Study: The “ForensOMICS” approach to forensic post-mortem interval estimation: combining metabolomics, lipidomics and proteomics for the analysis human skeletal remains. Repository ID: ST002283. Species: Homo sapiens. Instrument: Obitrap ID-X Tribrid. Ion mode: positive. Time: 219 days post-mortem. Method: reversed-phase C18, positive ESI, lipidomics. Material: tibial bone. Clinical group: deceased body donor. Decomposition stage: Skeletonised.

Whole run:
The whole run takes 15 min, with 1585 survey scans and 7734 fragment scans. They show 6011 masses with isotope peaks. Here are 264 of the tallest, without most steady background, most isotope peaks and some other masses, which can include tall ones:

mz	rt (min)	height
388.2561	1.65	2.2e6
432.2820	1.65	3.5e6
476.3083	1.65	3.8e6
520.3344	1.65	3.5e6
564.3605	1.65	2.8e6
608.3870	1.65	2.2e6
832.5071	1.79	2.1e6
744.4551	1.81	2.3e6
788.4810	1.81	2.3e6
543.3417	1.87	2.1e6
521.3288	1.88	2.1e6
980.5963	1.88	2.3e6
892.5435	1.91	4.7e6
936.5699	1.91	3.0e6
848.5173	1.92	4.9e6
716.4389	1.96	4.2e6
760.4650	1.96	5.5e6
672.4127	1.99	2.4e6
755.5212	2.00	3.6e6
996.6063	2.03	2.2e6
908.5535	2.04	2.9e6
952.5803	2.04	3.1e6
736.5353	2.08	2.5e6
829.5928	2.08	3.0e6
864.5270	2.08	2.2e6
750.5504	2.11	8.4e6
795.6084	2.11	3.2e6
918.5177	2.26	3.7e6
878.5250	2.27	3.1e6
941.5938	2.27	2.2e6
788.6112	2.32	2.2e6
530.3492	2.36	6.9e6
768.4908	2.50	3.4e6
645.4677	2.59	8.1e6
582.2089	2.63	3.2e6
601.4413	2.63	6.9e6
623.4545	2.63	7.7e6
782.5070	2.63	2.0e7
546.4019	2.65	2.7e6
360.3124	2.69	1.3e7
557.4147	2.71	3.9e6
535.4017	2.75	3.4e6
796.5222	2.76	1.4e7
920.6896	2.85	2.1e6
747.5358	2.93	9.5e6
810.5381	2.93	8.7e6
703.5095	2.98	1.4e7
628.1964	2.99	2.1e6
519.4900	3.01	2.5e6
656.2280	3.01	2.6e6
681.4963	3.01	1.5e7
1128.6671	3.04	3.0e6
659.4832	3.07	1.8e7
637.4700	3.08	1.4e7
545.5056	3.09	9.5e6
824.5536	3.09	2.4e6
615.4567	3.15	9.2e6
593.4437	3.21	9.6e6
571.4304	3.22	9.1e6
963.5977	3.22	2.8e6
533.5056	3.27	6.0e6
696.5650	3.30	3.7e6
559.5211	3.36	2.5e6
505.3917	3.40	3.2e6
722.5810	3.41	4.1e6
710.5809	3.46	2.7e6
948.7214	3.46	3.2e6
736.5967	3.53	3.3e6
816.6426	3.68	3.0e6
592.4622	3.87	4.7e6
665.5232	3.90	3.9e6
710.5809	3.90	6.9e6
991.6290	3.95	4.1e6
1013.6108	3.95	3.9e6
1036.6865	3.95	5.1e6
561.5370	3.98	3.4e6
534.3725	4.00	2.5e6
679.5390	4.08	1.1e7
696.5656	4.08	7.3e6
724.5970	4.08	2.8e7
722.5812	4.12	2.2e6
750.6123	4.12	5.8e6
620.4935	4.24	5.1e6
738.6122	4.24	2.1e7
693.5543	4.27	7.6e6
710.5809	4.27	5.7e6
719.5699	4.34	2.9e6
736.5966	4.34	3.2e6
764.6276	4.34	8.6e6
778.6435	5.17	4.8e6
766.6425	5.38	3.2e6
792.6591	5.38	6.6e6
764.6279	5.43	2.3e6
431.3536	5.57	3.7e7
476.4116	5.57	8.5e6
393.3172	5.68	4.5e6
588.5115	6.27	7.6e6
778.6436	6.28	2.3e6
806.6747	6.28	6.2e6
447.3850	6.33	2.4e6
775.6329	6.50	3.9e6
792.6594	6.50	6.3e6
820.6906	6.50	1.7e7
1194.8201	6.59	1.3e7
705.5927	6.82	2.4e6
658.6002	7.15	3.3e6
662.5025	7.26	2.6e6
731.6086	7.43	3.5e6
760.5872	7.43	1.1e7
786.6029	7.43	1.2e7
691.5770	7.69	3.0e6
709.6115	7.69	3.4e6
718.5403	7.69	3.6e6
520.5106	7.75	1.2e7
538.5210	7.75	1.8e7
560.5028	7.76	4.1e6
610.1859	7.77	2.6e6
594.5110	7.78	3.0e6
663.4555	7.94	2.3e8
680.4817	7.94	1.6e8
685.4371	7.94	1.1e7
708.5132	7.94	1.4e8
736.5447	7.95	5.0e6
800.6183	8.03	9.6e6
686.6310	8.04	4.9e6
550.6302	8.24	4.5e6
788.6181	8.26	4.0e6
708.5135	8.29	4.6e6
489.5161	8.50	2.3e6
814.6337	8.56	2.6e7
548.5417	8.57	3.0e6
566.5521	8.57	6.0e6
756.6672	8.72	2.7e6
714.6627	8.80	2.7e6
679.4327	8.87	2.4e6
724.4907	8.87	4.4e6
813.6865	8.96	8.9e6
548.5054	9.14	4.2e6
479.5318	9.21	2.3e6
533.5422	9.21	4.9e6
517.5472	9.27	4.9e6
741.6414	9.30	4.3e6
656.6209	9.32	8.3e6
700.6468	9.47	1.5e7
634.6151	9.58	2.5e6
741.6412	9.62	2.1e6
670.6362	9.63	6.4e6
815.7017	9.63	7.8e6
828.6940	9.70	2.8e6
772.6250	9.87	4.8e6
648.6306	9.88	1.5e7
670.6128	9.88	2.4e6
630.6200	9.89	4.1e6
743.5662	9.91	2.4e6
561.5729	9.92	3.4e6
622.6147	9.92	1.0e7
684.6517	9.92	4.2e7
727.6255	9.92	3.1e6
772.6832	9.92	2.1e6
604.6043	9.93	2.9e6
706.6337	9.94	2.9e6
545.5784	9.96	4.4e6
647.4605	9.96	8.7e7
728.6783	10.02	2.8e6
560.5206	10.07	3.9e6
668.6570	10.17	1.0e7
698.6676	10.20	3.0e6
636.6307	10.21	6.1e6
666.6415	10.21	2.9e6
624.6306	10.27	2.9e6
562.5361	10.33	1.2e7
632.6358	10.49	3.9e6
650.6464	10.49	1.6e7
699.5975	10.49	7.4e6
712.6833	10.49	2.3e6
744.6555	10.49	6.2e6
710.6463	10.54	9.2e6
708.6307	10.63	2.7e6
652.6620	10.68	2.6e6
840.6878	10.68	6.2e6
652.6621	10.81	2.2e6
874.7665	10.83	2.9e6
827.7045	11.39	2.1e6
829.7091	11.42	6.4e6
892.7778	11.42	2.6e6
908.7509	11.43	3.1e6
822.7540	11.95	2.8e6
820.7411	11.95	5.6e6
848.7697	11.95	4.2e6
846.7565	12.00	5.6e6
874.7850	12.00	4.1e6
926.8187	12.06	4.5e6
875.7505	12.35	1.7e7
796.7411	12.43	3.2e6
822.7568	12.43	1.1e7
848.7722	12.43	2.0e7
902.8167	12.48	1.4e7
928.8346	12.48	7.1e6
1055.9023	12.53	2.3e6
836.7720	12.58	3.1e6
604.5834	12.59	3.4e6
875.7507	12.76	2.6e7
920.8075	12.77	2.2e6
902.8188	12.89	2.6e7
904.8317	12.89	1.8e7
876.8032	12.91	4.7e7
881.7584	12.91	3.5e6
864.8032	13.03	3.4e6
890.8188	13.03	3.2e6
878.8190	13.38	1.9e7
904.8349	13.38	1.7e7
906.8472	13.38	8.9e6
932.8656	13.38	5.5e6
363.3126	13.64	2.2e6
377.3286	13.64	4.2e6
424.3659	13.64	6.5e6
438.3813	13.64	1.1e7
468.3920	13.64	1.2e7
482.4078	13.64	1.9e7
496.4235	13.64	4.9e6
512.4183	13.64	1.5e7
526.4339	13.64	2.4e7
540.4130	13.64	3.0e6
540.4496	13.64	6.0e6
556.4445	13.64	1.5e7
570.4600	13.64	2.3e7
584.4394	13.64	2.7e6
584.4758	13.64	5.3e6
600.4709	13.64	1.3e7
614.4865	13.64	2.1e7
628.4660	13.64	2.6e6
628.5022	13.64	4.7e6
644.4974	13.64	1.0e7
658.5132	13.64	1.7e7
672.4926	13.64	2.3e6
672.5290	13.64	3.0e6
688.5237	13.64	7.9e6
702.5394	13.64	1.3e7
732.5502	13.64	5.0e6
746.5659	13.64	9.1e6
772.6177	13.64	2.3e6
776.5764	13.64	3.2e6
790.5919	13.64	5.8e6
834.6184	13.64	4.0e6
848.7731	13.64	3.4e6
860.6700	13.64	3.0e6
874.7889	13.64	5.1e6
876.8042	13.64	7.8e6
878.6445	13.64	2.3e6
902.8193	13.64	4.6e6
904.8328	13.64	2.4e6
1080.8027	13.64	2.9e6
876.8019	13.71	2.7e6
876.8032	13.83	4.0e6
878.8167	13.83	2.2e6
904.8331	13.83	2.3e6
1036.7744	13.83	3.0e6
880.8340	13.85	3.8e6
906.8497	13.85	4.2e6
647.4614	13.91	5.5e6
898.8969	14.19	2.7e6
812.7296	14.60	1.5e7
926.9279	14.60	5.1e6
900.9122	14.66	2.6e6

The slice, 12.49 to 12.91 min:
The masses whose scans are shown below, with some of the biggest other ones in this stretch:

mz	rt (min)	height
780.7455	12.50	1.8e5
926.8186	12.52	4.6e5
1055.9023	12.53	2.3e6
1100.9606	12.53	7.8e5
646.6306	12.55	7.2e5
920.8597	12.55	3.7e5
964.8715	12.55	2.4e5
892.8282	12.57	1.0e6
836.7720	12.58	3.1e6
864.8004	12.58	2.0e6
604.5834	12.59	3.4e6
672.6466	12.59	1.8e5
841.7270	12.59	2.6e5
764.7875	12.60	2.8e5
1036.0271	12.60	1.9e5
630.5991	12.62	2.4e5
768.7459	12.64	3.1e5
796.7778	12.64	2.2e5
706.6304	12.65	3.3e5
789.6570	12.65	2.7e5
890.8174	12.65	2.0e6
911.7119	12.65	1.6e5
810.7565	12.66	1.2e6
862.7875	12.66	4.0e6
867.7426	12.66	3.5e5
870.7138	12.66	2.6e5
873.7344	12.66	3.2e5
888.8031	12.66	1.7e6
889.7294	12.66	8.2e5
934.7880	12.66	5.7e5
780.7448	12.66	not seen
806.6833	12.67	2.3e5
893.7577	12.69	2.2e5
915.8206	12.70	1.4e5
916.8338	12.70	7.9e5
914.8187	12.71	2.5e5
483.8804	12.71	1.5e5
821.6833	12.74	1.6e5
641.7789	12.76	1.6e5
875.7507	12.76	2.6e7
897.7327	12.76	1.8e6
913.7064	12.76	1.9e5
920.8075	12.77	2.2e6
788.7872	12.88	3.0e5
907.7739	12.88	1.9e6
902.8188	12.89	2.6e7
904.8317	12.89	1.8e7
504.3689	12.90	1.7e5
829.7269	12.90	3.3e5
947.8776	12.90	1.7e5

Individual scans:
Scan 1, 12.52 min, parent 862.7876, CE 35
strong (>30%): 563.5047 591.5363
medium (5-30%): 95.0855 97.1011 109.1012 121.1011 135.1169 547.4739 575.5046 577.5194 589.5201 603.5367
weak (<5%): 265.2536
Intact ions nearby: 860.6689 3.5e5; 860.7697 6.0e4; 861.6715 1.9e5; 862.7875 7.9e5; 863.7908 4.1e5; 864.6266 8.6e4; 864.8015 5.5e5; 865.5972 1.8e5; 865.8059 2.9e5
Lipid: TG 51:2 (C54H100O6, [M+NH4]+). Sum composition; the individual chains are not resolved.
Peak assignments: 603.5367 = C39H71O4+; 591.5363 = C38H71O4+; 589.5201 = C38H69O4+; 577.5194 = C37H69O4+; 575.5046 = C37H67O4+; 563.5047 = C36H67O4+; 547.4739 = C35H63O4+; 265.2536 = C18H33O+; 135.1169 = C10H15+; 121.1011 = C9H13+; 109.1012 = C8H13+; 97.1011 = C7H13+; 95.0855 = C7H11+

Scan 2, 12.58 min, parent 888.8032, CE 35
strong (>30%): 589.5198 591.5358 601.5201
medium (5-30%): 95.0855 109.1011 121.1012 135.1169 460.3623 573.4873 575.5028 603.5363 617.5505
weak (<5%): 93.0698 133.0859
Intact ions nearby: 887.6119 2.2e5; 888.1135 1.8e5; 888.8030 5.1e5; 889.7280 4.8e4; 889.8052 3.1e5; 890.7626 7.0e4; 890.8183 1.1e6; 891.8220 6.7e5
Lipid: TG 53:3 (C56H102O6, [M+NH4]+).
Peak assignments: 617.5505 = C40H73O4+; 603.5363 = C39H71O4+; 601.5201 = C39H69O4+; 591.5358 = C38H71O4+; 589.5198 = C38H69O4+; 575.5028 = C37H67O4+; 573.4873 = C37H65O4+; 460.3623 = C25H50NO6+; 135.1169 = C10H15+; 121.1012 = C9H13+; 109.1011 = C8H13+; 95.0855 = C7H11+; 93.0698 = C7H9+

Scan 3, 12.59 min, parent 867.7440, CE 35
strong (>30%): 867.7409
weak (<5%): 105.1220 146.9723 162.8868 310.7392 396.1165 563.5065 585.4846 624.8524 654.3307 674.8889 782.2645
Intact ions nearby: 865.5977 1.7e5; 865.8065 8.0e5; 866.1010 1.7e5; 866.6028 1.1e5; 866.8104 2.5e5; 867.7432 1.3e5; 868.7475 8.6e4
Appears at about the same time as scan 1, and the two masses fit one molecule, C54H100O6, as [M+NH4]+ there and [M+Na]+ here. From this scan alone: Best ion formula, uncertain: C56H99O6+. A better scan would help confirm this.

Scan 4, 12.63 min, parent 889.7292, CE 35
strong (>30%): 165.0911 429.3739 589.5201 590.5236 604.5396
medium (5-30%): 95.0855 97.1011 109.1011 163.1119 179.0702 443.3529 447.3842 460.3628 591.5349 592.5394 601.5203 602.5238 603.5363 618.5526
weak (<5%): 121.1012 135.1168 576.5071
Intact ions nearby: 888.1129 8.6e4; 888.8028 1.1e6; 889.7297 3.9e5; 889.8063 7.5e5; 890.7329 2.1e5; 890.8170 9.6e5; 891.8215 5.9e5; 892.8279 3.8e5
Small ions: 163.1119 C11H15O+, 109.1011 C8H13+, 97.1011 C7H13+, 95.0855 C7H11+. Formula: undetermined. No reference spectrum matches. The spectrum may be mixed.

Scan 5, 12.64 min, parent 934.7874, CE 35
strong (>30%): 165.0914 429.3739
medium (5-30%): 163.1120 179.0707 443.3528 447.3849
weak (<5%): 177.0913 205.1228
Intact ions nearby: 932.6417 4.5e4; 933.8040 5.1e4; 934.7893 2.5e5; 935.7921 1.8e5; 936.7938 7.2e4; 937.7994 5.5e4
[M+NH4]+ of C60H100O6; a weak lead is Cc1c(C)c2c(c(C)c1O)CC(CC(=O)OC1Cc3c(C)c(O)c(C)c(C)c3OC1(C)CCCC(C)CCCC(C)CCCC(C)C)C(C)(CCCC(C)CCCC(C)CCCC(C)C)O2 or something close to it. (p = 0.51).
Ranked candidates for C60H100O6 [M+NH4]+: 0.46 Cc1c(C)c2c(c(C)c1O)CC(CC(=O)OC1Cc3c(C)c(O)c(C)c(C)c3OC1(C)CCCC(C)CCCC(C)CCCC(C)C)C(C)(CCCC(C)CCCC(C)CCCC(C)C)O2; 0.54 something else
Peak assignments: 447.3849 = C29H51O3+; 443.3528 = C29H47O3+; 429.3739 = C29H49O2+; 205.1228 = C13H17O2+; 179.0707 = C10H11O3+; 177.0913 = C11H13O2+; 165.0914 = C10H13O2+; 163.1120 = C11H15O+

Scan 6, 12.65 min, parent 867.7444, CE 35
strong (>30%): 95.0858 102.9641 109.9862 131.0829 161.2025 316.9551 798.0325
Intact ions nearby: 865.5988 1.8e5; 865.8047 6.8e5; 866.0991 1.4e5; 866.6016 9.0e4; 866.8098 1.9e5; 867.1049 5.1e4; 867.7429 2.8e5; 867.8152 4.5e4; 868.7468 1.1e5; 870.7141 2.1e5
Appears at about the same time as scan 1, and the two masses fit one molecule, C54H100O6, as [M+NH4]+ there and [M+Na]+ here. The ion is then C54H100NaO6+.

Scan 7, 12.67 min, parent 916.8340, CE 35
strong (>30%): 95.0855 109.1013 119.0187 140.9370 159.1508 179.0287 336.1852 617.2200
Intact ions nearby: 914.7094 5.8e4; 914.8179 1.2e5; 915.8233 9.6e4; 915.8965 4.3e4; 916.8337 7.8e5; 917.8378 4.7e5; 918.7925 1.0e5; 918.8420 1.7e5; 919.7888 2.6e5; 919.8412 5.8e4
Best ion formula, uncertain: C58H110NO6+. Much of the strong signal is not assigned to this ion.

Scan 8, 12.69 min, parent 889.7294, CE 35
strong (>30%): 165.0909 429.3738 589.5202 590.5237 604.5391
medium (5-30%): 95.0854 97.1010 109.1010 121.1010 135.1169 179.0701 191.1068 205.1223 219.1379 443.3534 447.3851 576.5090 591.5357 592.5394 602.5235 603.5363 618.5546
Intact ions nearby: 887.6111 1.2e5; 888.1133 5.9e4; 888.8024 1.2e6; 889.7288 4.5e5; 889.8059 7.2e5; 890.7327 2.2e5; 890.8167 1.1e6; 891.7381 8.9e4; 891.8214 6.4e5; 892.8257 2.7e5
Best ion formula, uncertain: C56H98NaO6+. The spectrum may be mixed.
Peak assignments: 603.5363 = C39H71O4+; 591.5357 = C38H71O4+; 589.5202 = C38H69O4+; 447.3851 = C29H51O3+; 443.3534 = C29H47O3+; 429.3738 = C29H49O2+; 219.1379 = C14H19O2+; 205.1223 = C13H17O2+; 191.1068 = C12H15O2+; 179.0701 = C10H11O3+; 165.0909 = C10H13O2+; 135.1169 = C10H15+; 121.1010 = C9H13+; 109.1010 = C8H13+; 97.1010 = C7H13+; 95.0854 = C7H11+

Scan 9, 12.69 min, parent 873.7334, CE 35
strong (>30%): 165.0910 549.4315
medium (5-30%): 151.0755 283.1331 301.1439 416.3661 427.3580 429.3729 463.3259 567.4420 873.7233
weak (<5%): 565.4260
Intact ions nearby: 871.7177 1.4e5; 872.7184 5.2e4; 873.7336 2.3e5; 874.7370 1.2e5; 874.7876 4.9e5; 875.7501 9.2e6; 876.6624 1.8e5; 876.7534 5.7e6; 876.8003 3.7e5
Best ion formula, uncertain: C58H97O5+. A better scan would help confirm this. (p = 0.70).
Peak assignments: 567.4420 = C37H59O4+; 565.4260 = C37H57O4+; 549.4315 = C37H57O3+; 429.3729 = C29H49O2+; 427.3580 = C29H47O2+; 301.1439 = C18H21O4+; 283.1331 = C18H19O3+; 165.0910 = C10H13O2+; 151.0755 = C9H11O2+

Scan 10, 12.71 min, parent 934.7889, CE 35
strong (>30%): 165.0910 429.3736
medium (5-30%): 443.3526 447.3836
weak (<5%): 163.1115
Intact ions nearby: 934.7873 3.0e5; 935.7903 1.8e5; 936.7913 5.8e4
[M+NH4]+ of C60H100O6; a weak lead is Cc1c(C)c2c(c(C)c1O)CC(CC(=O)OC1Cc3c(C)c(O)c(C)c(C)c3OC1(C)CCCC(C)CCCC(C)CCCC(C)C)C(C)(CCCC(C)CCCC(C)CCCC(C)C)O2 or something close to it. (p = 0.51).
Ranked candidates for C60H100O6 [M+NH4]+: 0.46 Cc1c(C)c2c(c(C)c1O)CC(CC(=O)OC1Cc3c(C)c(O)c(C)c(C)c3OC1(C)CCCC(C)CCCC(C)CCCC(C)C)C(C)(CCCC(C)CCCC(C)CCCC(C)C)O2; 0.54 something else
Peak assignments: 447.3836 = C29H51O3+; 443.3526 = C29H47O3+; 429.3736 = C29H49O2+; 165.0910 = C10H13O2+; 163.1115 = C11H15O+

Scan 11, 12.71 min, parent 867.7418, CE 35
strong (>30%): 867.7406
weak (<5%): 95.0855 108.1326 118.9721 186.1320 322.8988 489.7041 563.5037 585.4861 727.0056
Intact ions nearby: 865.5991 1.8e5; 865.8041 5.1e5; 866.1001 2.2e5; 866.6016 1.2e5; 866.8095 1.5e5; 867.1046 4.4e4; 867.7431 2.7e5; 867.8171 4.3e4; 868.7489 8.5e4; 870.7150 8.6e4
Appears at about the same time as scan 1, and the two masses fit one molecule, C54H100O6, as [M+NH4]+ there and [M+Na]+ here. From this scan alone: Best ion formula, uncertain: C56H99O6+. A better scan would help confirm this.

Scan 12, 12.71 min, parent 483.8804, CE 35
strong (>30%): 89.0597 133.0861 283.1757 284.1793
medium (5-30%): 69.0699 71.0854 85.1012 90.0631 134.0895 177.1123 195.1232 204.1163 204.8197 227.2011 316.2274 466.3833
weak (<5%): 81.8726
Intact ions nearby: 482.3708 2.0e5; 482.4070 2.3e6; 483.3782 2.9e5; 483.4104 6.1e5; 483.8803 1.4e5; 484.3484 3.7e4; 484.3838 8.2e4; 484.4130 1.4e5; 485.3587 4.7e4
Small ions: 89.0597 C4H9O2+, 85.1012 C6H13+, 71.0854 C5H11+, 69.0699 C5H9+. Formula: undetermined. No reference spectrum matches. The spectrum may be mixed.

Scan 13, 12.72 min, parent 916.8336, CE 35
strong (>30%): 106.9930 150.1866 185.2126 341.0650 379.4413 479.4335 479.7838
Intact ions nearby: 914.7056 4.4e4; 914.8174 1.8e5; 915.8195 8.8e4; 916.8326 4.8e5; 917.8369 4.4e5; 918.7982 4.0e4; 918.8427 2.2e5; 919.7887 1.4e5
Ion formula C58H110NO6+; adduct and structure open. A better scan would help confirm this.

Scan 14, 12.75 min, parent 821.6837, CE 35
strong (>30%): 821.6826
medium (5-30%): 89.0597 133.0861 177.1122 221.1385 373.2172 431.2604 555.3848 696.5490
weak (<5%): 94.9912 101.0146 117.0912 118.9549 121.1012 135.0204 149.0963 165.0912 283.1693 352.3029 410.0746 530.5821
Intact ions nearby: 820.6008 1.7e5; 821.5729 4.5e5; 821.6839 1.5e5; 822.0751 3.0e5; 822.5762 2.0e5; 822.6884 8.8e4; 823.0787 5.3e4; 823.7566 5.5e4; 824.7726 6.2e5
Small ions: 149.0963 C10H13O+, 121.1012 C9H13+, 117.0912 C6H13O2+, 89.0597 C4H9O2+. Formula: undetermined. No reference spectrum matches. The spectrum may be mixed.

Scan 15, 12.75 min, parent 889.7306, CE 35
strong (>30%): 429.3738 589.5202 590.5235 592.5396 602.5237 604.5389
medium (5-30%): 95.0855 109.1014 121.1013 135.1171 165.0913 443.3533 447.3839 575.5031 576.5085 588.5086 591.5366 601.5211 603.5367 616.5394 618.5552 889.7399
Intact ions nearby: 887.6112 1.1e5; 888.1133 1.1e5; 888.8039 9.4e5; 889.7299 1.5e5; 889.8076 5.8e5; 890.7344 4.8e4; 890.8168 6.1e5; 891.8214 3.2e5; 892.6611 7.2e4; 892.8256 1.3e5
Best ion formula, uncertain: C56H98NaO6+. The spectrum may be mixed.
Peak assignments: 603.5367 = C39H71O4+; 601.5211 = C39H69O4+; 591.5366 = C38H71O4+; 589.5202 = C38H69O4+; 447.3839 = C29H51O3+; 443.3533 = C29H47O3+; 429.3738 = C29H49O2+; 165.0913 = C10H13O2+; 135.1171 = C10H15+; 121.1013 = C9H13+; 109.1014 = C8H13+; 95.0855 = C7H11+

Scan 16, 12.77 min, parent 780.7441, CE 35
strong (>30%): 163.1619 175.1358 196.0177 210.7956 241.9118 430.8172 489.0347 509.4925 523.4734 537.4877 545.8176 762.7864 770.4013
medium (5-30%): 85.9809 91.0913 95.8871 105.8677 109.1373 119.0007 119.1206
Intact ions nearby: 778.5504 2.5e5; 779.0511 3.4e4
Best ion formula, uncertain: C49H98NO5+. A better scan would help confirm this. Much of the strong signal is not assigned to this ion.

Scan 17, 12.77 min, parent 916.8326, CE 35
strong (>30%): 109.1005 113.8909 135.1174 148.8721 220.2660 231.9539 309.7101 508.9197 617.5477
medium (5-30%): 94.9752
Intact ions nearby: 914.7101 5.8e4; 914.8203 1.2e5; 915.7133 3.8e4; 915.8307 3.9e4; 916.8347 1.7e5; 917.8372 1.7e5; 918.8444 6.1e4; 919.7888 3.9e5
Ion formula C58H110NO6+; adduct and structure open. A better scan would help confirm this.

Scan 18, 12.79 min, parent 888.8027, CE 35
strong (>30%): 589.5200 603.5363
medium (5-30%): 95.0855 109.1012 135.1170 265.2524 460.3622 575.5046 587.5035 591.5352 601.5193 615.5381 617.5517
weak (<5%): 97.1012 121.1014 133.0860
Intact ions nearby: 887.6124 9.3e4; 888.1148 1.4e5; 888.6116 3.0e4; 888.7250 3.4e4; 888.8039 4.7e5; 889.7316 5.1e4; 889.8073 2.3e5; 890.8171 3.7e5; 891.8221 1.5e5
triacylglycerol; TG 53:3; C56H102O6; [M+NH4]+. Only the total of carbons and double bonds is known.
Peak assignments: 617.5517 = C40H73O4+; 603.5363 = C39H71O4+; 601.5193 = C39H69O4+; 591.5352 = C38H71O4+; 589.5200 = C38H69O4+; 587.5035 = C38H67O4+; 575.5046 = C37H67O4+; 460.3622 = C25H50NO6+; 265.2524 = C18H33O+; 135.1170 = C10H15+; 121.1014 = C9H13+; 109.1012 = C8H13+; 97.1012 = C7H13+; 95.0855 = C7H11+

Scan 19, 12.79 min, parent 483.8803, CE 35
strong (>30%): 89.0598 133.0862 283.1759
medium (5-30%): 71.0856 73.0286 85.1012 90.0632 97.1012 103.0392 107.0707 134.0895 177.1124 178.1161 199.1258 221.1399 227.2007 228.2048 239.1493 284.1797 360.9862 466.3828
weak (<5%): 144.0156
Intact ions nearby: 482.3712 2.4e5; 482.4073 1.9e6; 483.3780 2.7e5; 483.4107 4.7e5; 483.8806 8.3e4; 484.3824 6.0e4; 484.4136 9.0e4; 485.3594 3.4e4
Small ions: 107.0707 C4H11O3+, 103.0392 C4H7O3+, 97.1012 C7H13+, 89.0598 C4H9O2+, 85.1012 C6H13+, 73.0286 C3H5O2+, 71.0856 C5H11+. Formula: undetermined. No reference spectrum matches. The spectrum may be mixed.

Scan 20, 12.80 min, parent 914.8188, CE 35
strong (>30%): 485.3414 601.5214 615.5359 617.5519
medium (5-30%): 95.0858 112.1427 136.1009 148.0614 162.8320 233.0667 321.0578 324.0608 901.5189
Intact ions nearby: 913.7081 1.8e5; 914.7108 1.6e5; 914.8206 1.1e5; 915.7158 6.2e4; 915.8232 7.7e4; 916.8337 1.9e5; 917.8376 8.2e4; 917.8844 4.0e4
Likely formula C58H104O6 ([M+NH4]+, ion C58H108NO6+). (p = 1.00).
Peak assignments: 617.5519 = C40H73O4+; 615.5359 = C40H71O4+; 601.5214 = C39H69O4+; 95.0858 = C7H11+

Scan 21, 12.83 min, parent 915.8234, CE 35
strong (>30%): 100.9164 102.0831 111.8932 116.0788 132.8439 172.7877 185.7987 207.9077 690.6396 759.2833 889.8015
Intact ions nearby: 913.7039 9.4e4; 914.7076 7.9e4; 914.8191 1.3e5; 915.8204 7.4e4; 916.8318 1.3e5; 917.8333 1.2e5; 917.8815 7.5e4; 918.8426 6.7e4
Best ion formula, uncertain: C58H108NO6+. The selected precursor is its M+1 isotope peak.

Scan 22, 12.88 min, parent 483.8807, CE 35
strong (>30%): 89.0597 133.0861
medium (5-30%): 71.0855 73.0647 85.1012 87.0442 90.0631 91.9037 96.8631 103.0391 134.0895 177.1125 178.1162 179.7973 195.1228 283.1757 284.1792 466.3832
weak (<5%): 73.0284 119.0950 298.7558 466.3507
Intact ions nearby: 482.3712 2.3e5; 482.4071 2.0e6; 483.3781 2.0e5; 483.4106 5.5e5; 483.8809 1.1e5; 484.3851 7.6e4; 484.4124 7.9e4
Small ions: 103.0391 C4H7O3+, 89.0597 C4H9O2+, 87.0442 C4H7O2+, 85.1012 C6H13+, 73.0647 C4H9O+, 71.0855 C5H11+. Formula: undetermined. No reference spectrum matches. The spectrum may be mixed.

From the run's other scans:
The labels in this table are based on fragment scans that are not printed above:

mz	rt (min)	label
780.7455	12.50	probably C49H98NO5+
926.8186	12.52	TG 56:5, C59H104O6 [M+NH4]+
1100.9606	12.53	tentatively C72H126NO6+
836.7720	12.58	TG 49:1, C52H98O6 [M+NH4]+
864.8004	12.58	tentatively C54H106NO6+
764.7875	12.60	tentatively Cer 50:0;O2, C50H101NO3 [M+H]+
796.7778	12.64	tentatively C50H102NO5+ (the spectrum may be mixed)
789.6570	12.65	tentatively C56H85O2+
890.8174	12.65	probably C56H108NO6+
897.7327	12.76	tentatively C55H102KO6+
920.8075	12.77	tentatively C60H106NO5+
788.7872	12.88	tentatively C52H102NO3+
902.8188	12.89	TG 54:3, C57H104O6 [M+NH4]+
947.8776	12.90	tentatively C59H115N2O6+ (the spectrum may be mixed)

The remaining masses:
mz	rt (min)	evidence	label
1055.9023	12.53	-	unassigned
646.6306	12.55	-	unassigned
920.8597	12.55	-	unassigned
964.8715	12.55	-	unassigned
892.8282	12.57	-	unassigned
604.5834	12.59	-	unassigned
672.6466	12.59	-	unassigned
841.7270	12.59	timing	probably [M+Na]+ of the molecule that gives 836.7720 (TG 49:1)
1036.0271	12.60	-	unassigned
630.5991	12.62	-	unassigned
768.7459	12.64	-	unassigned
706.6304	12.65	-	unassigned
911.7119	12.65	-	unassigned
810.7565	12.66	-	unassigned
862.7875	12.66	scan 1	TG 51:2, C54H100O6 [M+NH4]+
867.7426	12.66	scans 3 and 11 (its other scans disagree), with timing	tentatively C56H99O6+, though it may just be [M+Na]+ of the molecule that gives 862.7875 (TG 51:2)
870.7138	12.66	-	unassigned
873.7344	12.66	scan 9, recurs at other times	tentatively C58H97O5+ (perhaps background, or a peak's tail)
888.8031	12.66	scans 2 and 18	TG 53:3, C56H102O6 [M+NH4]+
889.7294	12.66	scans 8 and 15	tentatively C56H98NaO6+ (the spectrum may be mixed)
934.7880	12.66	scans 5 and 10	tentatively Cc1c(C)c2c(c(C)c1O)CC(CC(=O)OC1Cc3c(C)c(O)c(C)c(C)c3OC1(C)CCCC(C)CCCC(C)CCCC(C)C)C(C)(CCCC(C)CCCC(C)CCCC(C)C)O2 or an isomer, C60H100O6 [M+NH4]+
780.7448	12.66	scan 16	tentatively C49H98NO5+ (the spectrum may be mixed) (not in the survey scan, so doubtful)
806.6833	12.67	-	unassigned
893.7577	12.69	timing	probably [M+Na]+ of the molecule that gives 888.8031 (TG 53:3)
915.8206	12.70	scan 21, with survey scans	probably an isotope peak of 914.8187
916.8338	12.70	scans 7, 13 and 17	tentatively C58H110NO6+ (the spectrum may be mixed)
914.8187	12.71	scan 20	probably C58H104O6 [M+NH4]+
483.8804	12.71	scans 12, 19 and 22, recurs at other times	unassigned (perhaps background, or a peak's tail)
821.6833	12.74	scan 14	unassigned
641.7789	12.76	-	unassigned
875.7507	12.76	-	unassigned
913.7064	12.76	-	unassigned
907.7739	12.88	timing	probably [M+Na]+ of the molecule that gives 902.8188 (TG 54:3)
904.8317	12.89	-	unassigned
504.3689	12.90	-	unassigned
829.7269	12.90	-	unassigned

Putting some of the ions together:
- At 12.58 min, 2 masses probably come from one molecule, TG 49:1 (C52H98O6): 836.7720 [M+NH4]+ and 841.7270 [M+Na]+.
- At 12.66 min, 2 masses probably come from one molecule, TG 53:3 (C56H102O6): 888.8031 [M+NH4]+ and 893.7577 [M+Na]+.
- At 12.89 min, 2 masses probably come from one molecule, TG 54:3 (C57H104O6): 902.8188 [M+NH4]+ and 907.7739 [M+Na]+.